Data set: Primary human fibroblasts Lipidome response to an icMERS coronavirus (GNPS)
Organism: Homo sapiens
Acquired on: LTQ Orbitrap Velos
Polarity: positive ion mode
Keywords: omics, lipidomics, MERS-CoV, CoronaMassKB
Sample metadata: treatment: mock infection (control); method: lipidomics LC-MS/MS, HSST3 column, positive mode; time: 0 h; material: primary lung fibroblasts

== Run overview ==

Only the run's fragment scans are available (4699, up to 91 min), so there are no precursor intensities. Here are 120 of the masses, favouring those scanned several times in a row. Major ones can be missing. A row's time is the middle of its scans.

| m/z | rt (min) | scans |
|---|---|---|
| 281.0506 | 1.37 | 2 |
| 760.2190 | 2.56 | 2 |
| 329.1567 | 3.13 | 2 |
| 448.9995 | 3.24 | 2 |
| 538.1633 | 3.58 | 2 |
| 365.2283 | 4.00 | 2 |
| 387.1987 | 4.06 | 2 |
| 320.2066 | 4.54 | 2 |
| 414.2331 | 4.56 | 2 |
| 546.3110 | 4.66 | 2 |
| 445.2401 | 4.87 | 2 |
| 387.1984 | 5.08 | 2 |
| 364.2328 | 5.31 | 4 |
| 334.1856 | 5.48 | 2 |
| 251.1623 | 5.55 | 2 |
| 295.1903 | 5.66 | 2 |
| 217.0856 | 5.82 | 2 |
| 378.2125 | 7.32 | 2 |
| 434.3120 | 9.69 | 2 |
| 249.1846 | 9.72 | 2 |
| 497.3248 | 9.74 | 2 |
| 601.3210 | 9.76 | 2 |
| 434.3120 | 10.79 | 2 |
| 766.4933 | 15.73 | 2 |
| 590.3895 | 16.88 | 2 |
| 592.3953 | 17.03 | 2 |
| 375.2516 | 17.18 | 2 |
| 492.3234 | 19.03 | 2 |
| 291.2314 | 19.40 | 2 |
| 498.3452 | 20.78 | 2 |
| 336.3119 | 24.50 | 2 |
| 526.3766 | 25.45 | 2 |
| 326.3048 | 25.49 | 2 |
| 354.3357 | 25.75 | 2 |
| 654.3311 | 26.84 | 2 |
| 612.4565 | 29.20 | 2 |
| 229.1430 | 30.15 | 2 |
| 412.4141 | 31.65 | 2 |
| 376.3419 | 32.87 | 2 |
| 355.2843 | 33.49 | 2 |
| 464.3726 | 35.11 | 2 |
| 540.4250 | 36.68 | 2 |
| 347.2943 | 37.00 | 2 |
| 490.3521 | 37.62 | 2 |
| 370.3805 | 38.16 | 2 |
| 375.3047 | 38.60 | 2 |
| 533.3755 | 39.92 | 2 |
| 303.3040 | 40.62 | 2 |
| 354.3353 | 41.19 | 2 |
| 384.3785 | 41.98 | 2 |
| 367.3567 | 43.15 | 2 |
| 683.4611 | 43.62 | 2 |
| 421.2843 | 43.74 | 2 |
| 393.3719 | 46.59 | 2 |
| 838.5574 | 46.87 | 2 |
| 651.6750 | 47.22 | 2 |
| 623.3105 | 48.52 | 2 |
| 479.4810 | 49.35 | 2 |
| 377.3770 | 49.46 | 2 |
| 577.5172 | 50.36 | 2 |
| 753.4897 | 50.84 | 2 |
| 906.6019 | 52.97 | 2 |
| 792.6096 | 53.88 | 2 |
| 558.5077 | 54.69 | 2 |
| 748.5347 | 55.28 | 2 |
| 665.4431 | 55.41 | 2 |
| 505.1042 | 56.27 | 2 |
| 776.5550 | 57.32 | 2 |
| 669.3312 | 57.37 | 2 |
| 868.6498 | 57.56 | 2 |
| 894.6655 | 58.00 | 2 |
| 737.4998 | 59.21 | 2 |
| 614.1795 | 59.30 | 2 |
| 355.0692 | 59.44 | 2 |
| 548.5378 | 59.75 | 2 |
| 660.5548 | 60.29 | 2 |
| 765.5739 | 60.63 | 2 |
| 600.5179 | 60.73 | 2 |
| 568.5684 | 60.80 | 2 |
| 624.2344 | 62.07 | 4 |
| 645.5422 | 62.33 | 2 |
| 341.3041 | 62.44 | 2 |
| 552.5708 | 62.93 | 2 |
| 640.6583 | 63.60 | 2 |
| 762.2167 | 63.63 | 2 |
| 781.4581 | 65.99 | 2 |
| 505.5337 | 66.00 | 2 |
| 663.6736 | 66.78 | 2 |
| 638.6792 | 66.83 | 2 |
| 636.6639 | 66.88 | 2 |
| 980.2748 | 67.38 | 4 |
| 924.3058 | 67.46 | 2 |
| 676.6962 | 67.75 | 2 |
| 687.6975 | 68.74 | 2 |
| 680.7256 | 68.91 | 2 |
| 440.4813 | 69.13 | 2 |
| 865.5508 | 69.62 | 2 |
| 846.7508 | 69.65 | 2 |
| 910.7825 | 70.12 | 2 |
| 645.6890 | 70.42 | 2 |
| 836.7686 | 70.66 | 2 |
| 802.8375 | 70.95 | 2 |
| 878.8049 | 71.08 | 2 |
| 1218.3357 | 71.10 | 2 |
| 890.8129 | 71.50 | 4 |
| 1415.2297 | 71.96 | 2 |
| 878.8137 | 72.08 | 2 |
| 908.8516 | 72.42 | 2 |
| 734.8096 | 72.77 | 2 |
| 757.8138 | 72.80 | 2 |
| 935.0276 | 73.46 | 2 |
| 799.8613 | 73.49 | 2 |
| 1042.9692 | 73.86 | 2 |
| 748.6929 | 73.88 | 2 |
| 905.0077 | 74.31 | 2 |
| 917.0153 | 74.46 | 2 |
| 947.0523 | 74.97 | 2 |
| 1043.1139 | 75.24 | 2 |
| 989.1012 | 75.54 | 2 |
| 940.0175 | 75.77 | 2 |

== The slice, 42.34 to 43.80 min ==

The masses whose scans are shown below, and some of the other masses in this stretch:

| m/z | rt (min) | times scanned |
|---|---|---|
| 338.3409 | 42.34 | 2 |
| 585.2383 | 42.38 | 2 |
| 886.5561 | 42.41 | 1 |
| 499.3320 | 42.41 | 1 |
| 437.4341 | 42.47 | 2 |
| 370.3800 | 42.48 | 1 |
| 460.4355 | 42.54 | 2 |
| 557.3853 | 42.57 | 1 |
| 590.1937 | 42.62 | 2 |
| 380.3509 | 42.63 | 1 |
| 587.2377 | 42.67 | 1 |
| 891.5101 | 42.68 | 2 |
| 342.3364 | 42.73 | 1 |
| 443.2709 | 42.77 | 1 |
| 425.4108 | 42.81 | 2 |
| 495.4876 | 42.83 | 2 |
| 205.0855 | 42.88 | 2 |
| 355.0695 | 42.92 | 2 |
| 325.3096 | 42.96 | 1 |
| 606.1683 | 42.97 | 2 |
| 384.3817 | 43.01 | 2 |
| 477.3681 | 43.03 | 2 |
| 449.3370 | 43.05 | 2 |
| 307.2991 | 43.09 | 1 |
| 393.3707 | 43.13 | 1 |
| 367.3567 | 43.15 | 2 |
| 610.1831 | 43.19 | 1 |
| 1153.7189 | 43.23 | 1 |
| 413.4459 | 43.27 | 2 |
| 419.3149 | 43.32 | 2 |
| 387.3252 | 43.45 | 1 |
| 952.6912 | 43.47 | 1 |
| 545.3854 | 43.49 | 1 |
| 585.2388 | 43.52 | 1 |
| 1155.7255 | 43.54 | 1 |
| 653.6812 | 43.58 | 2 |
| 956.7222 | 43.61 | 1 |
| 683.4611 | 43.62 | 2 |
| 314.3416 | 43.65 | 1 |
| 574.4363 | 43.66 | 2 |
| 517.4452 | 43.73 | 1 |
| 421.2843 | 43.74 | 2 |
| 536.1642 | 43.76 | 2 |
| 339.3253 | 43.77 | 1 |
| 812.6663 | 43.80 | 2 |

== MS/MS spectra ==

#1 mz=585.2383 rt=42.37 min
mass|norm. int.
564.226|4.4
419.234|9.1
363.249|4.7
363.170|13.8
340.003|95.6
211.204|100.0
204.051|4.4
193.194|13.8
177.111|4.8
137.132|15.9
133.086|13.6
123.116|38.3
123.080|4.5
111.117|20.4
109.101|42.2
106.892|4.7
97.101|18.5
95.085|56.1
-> Fragments with one fitting formula: 137.132 C10H17+, 123.116 C9H15+, 111.117 C8H15+, 109.101 C8H13+, 97.101 C7H13+, 95.085 C7H11+. No confident formula. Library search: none.

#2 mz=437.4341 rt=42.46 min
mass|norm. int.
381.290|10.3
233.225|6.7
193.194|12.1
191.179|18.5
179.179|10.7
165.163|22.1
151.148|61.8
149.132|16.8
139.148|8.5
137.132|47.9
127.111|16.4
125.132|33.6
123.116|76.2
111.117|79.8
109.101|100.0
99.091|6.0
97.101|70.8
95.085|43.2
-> Ion C29H57O2+, likely [M+H]+ of C29H56O2; structure open. Estimated probability 0.86.
Assigned peaks: 95.085 = C7H11+; 97.101 = C7H13+; 109.101 = C8H13+; 111.117 = C8H15+; 123.116 = C9H15+; 125.132 = C9H17+; 127.111 = C8H15O+; 137.132 = C10H17+; 139.148 = C10H19+; 149.132 = C11H17+; 151.148 = C11H19+; 165.163 = C12H21+; 179.179 = C13H23+; 191.179 = C14H23+; 193.194 = C14H25+; 233.225 = C17H29+

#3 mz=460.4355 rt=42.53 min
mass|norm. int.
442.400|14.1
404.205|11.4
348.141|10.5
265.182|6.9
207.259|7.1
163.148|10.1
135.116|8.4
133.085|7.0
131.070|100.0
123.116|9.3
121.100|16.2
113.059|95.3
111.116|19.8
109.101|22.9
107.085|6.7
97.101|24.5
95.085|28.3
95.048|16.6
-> Tentative formulas, best first: C27H58NO4+, score 0.59. Under C27H58NO4+: fragment formulas: 163.148 C12H19+, 135.116 C10H15+, 131.070 C6H11O3+, 123.116 C9H15+, 121.100 C9H13+, 113.059 C6H9O2+, 111.116 C8H15+, 109.101 C8H13+, 107.085 C8H11+, 97.101 C7H13+, 95.085 C7H11+, 95.048 C6H7O+. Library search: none.

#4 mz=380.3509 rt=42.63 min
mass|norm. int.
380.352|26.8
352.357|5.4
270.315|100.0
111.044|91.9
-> Ion C24H46NO2+, likely [M+H]+ of C24H45NO2; structure open. Estimated probability 0.92.
Assigned peaks: 111.044 = C6H7O2+; 270.315 = C18H40N+; 352.357 = C23H46NO+ loss of CO; 380.352 = C24H46NO2+ precursor
Ranked candidates for C24H45NO2 [M+H]+: CCCCCCCCCCCCCCCCCCNCc1ccc(CO)o1 (in silico): 0.23; none of these: 0.77

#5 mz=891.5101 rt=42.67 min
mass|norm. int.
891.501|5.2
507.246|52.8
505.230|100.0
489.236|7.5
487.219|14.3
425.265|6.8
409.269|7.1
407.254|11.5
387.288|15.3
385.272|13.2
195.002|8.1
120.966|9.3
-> Ion C50H77NaO10P+, likely [M+Na]+ of C50H77O10P; structure open. Estimated probability 0.79. Class: Glycerophospholipids.
Assigned peaks: 195.002 = C3H9NaO6P+

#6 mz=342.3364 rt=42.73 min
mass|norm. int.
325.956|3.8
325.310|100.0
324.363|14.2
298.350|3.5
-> Composition C21H44NO2+; not identified further. Estimated probability 0.98.
Assigned peaks: 325.310 = C21H41O2+ loss of NH3

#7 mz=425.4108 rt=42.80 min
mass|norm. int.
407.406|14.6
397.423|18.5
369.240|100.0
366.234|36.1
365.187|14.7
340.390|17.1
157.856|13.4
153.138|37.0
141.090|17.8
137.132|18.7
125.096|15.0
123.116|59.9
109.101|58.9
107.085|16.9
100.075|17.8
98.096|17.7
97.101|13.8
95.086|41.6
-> Fragments with one fitting formula: 153.138 C9H17N2+, 137.132 C10H17+, 125.096 C8H13O+, 123.116 C9H15+, 109.101 C8H13+, 107.085 C8H11+, 98.096 C6H12N+, 97.101 C7H13+, 95.086 C7H11+. No confident formula. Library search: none.

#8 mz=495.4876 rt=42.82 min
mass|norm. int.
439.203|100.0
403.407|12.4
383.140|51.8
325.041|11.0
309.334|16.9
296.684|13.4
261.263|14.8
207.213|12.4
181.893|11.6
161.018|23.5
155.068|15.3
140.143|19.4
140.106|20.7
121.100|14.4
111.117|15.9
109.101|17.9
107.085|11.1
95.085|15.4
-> Fragments with one fitting formula: 140.143 C9H18N+, 121.100 C9H13+, 111.117 C8H15+, 109.101 C8H13+, 107.085 C8H11+, 95.085 C7H11+. No confident formula. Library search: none.

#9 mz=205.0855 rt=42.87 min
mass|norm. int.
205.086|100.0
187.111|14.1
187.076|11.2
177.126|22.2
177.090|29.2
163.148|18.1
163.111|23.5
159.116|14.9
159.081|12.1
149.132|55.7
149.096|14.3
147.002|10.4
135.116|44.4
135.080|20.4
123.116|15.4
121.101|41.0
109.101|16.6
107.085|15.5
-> Ion C12H13O3+, likely [M+H]+ of C12H12O3; structure open.

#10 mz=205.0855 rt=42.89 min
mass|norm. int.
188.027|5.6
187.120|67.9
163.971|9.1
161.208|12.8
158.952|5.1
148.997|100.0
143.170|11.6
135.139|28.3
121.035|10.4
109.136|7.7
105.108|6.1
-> Best ion formula, uncertain: C12H13O3+. Much of the strong signal is not assigned to this ion.

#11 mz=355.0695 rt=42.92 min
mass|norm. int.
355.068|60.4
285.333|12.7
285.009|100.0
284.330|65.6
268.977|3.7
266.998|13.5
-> Reads as siloxane background ion. Estimated probability 0.95.

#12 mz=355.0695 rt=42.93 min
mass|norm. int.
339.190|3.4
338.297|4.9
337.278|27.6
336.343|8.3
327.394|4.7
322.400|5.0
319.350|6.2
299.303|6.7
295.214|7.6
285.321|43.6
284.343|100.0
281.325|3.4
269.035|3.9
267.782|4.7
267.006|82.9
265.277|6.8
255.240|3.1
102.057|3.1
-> Reads as siloxane background ion. This scan alone may not settle the call. Estimated probability 0.93.

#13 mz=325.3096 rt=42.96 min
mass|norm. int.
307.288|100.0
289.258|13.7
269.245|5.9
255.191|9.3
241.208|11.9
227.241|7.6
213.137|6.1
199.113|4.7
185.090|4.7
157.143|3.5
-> Composition C21H41O2+; not identified further. This scan alone may not settle the call. Much of the strong signal is not assigned to this ion.

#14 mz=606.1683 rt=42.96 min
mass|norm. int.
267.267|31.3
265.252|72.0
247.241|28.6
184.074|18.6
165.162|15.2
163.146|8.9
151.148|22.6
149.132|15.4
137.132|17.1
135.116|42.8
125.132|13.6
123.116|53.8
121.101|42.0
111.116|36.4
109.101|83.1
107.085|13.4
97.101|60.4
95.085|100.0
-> Fragments with one fitting formula: 151.148 C11H19+, 149.132 C11H17+, 137.132 C10H17+, 135.116 C10H15+, 125.132 C9H17+, 123.116 C9H15+, 121.101 C9H13+, 111.116 C8H15+, 109.101 C8H13+, 107.085 C8H11+, 97.101 C7H13+, 95.085 C7H11+. No confident formula. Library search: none.

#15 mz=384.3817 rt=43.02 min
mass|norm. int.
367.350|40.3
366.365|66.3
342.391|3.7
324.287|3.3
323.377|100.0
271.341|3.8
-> Best ion formula, uncertain: C24H50NO2+. This scan alone may not settle the call.

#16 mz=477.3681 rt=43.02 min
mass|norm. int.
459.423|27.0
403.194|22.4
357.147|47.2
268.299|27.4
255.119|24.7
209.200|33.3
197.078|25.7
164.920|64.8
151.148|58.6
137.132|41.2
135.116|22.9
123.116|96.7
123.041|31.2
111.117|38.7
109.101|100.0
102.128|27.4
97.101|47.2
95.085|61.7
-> Fragments with one fitting formula: 151.148 C11H19+, 137.132 C10H17+, 135.116 C10H15+, 123.116 C9H15+, 111.117 C8H15+, 109.101 C8H13+, 102.128 C6H16N+, 97.101 C7H13+, 95.085 C7H11+. No confident formula. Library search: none.

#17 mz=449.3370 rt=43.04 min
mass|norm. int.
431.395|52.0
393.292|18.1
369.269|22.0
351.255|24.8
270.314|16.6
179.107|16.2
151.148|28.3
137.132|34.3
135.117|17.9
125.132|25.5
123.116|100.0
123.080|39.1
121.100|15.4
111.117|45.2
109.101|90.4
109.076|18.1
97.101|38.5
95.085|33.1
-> Fragments with one fitting formula: 151.148 C11H19+, 137.132 C10H17+, 135.117 C10H15+, 125.132 C9H17+, 123.116 C9H15+, 121.100 C9H13+, 111.117 C8H15+, 109.101 C8H13+, 109.076 C6H9N2+, 97.101 C7H13+, 95.085 C7H11+. No confident formula. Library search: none.

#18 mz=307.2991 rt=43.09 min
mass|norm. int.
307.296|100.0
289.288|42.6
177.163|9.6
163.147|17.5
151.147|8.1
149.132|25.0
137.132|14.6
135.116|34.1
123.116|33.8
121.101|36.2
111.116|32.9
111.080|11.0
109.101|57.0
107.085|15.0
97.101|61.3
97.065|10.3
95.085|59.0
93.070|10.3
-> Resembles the [M+H-H2O]+ spectrum of Lactobacillic acid (CCCCCCC1CC1CCCCCCCCCC(=O)O, m/z 279.2682); the precursor differs by +C2H4. (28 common, 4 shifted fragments) That gives C21H39O+.
Assigned peaks: 93.070 = C7H9+; 95.085 = C7H11+; 97.065 = C6H9O+; 97.101 = C7H13+; 107.085 = C8H11+; 109.101 = C8H13+; 111.080 = C7H11O+; 111.116 = C8H15+; 121.101 = C9H13+; 123.116 = C9H15+; 135.116 = C10H15+; 137.132 = C10H17+; 149.132 = C11H17+; 151.147 = C11H19+; 163.147 = C12H19+; 177.163 = C13H21+; 289.288 = C21H37+ loss of H2O; 307.296 = C21H39O+ precursor

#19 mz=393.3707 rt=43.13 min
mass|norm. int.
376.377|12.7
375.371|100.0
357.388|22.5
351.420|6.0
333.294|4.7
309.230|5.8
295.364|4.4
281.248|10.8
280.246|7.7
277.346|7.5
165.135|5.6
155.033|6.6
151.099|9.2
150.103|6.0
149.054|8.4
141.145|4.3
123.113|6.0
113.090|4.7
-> Best ion formula, uncertain: C26H49O2+. This scan alone may not settle the call. Much of the strong signal is not assigned to this ion.

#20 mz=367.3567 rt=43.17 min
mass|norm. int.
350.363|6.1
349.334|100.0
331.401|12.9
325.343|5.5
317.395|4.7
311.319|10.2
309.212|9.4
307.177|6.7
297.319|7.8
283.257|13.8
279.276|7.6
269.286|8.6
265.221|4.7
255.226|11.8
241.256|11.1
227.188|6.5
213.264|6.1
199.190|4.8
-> Best ion formula, uncertain: C24H47O2+. Much of the strong signal is not assigned to this ion.

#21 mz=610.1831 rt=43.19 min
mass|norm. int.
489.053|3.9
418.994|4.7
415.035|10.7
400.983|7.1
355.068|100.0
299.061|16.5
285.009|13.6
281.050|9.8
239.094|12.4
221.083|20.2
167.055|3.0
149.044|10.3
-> Reads as siloxane background ion. Estimated probability 0.95.

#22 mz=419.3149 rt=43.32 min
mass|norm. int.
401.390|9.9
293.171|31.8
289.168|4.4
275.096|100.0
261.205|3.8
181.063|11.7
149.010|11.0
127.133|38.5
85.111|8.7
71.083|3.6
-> Composition C26H43O4+; not identified further. This scan alone may not settle the call. Much of the strong signal is not assigned to this ion.

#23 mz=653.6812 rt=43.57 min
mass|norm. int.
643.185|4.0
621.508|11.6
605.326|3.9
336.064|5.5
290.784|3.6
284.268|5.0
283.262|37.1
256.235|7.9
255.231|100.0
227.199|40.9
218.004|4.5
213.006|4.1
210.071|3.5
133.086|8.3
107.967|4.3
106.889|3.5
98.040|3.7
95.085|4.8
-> Tentative formulas, best first: C43H89O3+, score 0.51. Top candidate: [M+H]+ of C43H88O3. Under C43H89O3+: fragment formulas: 283.262 C18H35O2+, 255.231 C16H31O2+, 227.199 C14H27O2+, 95.085 C7H11+. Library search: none.

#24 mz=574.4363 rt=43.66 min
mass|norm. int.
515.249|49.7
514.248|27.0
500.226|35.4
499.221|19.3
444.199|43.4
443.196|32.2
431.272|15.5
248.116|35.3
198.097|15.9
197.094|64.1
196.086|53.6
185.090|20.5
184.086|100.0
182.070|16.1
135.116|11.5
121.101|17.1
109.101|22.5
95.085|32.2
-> Fragments with one fitting formula: 135.116 C10H15+, 121.101 C9H13+, 109.101 C8H13+, 95.085 C7H11+. No confident formula. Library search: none.

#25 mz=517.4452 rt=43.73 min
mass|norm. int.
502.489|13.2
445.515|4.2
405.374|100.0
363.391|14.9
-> Tentative formulas, best first: C30H61O6+, score 0.43. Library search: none.

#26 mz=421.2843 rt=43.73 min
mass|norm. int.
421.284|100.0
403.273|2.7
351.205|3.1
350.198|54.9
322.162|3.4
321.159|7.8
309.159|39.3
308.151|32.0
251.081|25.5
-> Ion C27H37N2O2+, likely [M+H]+ of C27H36N2O2; structure open. Estimated probability 0.81. Class: Anthracenes.
Assigned peaks: 251.081 = C15H11N2O2+; 308.151 = C19H20N2O2+•; 309.159 = C19H21N2O2+; 321.159 = C20H21N2O2+; 350.198 = C22H26N2O2+•; 351.205 = C22H27N2O2+ loss of C5H10; 403.273 = C27H35N2O+ loss of H2O; 421.284 = C27H37N2O2+ precursor
Ranked candidates for C27H36N2O2 [M+H]+: CCCCCCCCNc1ccc(NCCCCC)c2c1C(=O)c1ccccc1C2=O (in silico): 0.16; CCCCC(CC)CNc1ccc(NCCC(C)C)c2c1C(=O)c1ccccc1C2=O: 0.12; none of these: 0.72

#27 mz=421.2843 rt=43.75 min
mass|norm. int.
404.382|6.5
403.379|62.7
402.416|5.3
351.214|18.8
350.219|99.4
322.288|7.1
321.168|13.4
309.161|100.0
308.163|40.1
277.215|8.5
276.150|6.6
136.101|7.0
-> Ion C27H37N2O2+, likely [M+H]+ of C27H36N2O2; structure open.

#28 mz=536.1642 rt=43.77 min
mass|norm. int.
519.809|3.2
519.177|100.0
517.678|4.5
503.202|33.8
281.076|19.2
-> Reads as siloxane background ion. This scan alone may not settle the call. Estimated probability 0.93.

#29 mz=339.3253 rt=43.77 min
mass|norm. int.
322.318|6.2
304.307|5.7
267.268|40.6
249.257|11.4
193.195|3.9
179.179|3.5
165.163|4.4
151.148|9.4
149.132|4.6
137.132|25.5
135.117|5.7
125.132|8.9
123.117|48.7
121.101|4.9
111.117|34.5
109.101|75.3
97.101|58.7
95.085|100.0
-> Ion C22H43O2+, likely [M+H]+ of C22H42O2; structure open. Estimated probability 0.70.
Assigned peaks: 95.085 = C7H11+; 97.101 = C7H13+; 109.101 = C8H13+; 111.117 = C8H15+; 121.101 = C9H13+; 123.117 = C9H15+; 125.132 = C9H17+; 135.117 = C10H15+; 137.132 = C10H17+; 149.132 = C11H17+; 151.148 = C11H19+; 165.163 = C12H21+; 249.257 = C18H33+ loss of C4H10O2; 267.268 = C18H35O+ loss of C4H8O

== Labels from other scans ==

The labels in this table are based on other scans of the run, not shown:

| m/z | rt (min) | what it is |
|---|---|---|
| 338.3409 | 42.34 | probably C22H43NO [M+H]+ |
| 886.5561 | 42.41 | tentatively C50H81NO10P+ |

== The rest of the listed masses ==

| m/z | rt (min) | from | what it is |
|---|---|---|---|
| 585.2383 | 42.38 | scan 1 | unlabelled |
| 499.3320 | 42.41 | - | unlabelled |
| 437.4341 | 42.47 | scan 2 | probably C29H56O2 [M+H]+ |
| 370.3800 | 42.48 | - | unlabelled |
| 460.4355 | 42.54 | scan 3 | unlabelled |
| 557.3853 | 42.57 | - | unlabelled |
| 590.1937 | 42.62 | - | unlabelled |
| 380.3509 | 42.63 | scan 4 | probably C24H45NO2 [M+H]+ |
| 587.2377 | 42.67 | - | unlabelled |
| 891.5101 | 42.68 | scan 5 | probably C50H77O10P [M+Na]+ |
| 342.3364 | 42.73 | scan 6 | C21H44NO2+ |
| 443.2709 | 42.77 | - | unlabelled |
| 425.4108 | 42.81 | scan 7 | unlabelled |
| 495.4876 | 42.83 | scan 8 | unlabelled |
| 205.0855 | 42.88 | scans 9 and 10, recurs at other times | probably C12H12O3 [M+H]+ (perhaps background, or a peak's tail) |
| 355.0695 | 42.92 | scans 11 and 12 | probably a siloxane background ion |
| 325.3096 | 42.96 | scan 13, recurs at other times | probably C21H41O2+ (the spectrum may be mixed) (perhaps background, or a peak's tail) |
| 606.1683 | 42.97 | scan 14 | unlabelled |
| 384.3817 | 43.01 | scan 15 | tentatively C24H50NO2+ |
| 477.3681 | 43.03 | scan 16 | unlabelled |
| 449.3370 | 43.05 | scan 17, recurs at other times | unlabelled (perhaps background, or a peak's tail) |
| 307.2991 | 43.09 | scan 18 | C21H39O+ |
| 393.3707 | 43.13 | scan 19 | tentatively C26H49O2+ (the spectrum may be mixed) |
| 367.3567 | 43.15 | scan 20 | tentatively C24H47O2+ (the spectrum may be mixed) |
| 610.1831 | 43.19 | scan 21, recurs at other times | probably a siloxane background ion (perhaps background, or a peak's tail) |
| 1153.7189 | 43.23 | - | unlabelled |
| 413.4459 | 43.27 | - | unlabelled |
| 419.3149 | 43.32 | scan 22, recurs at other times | probably C26H43O4+ (the spectrum may be mixed) (perhaps background, or a peak's tail) |
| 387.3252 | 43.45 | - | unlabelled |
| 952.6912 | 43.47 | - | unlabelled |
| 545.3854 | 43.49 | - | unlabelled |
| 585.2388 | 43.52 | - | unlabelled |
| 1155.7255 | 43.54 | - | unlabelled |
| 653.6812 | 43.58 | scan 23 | unlabelled |
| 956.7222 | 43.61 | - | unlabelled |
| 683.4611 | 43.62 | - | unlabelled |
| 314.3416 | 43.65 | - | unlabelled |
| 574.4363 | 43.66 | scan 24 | unlabelled |
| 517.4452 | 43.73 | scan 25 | unlabelled |
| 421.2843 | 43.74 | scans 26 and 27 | probably C27H36N2O2 [M+H]+ |
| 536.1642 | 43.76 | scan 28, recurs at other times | probably a siloxane background ion (perhaps background, or a peak's tail) |
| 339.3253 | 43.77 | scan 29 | probably C22H42O2 [M+H]+ |
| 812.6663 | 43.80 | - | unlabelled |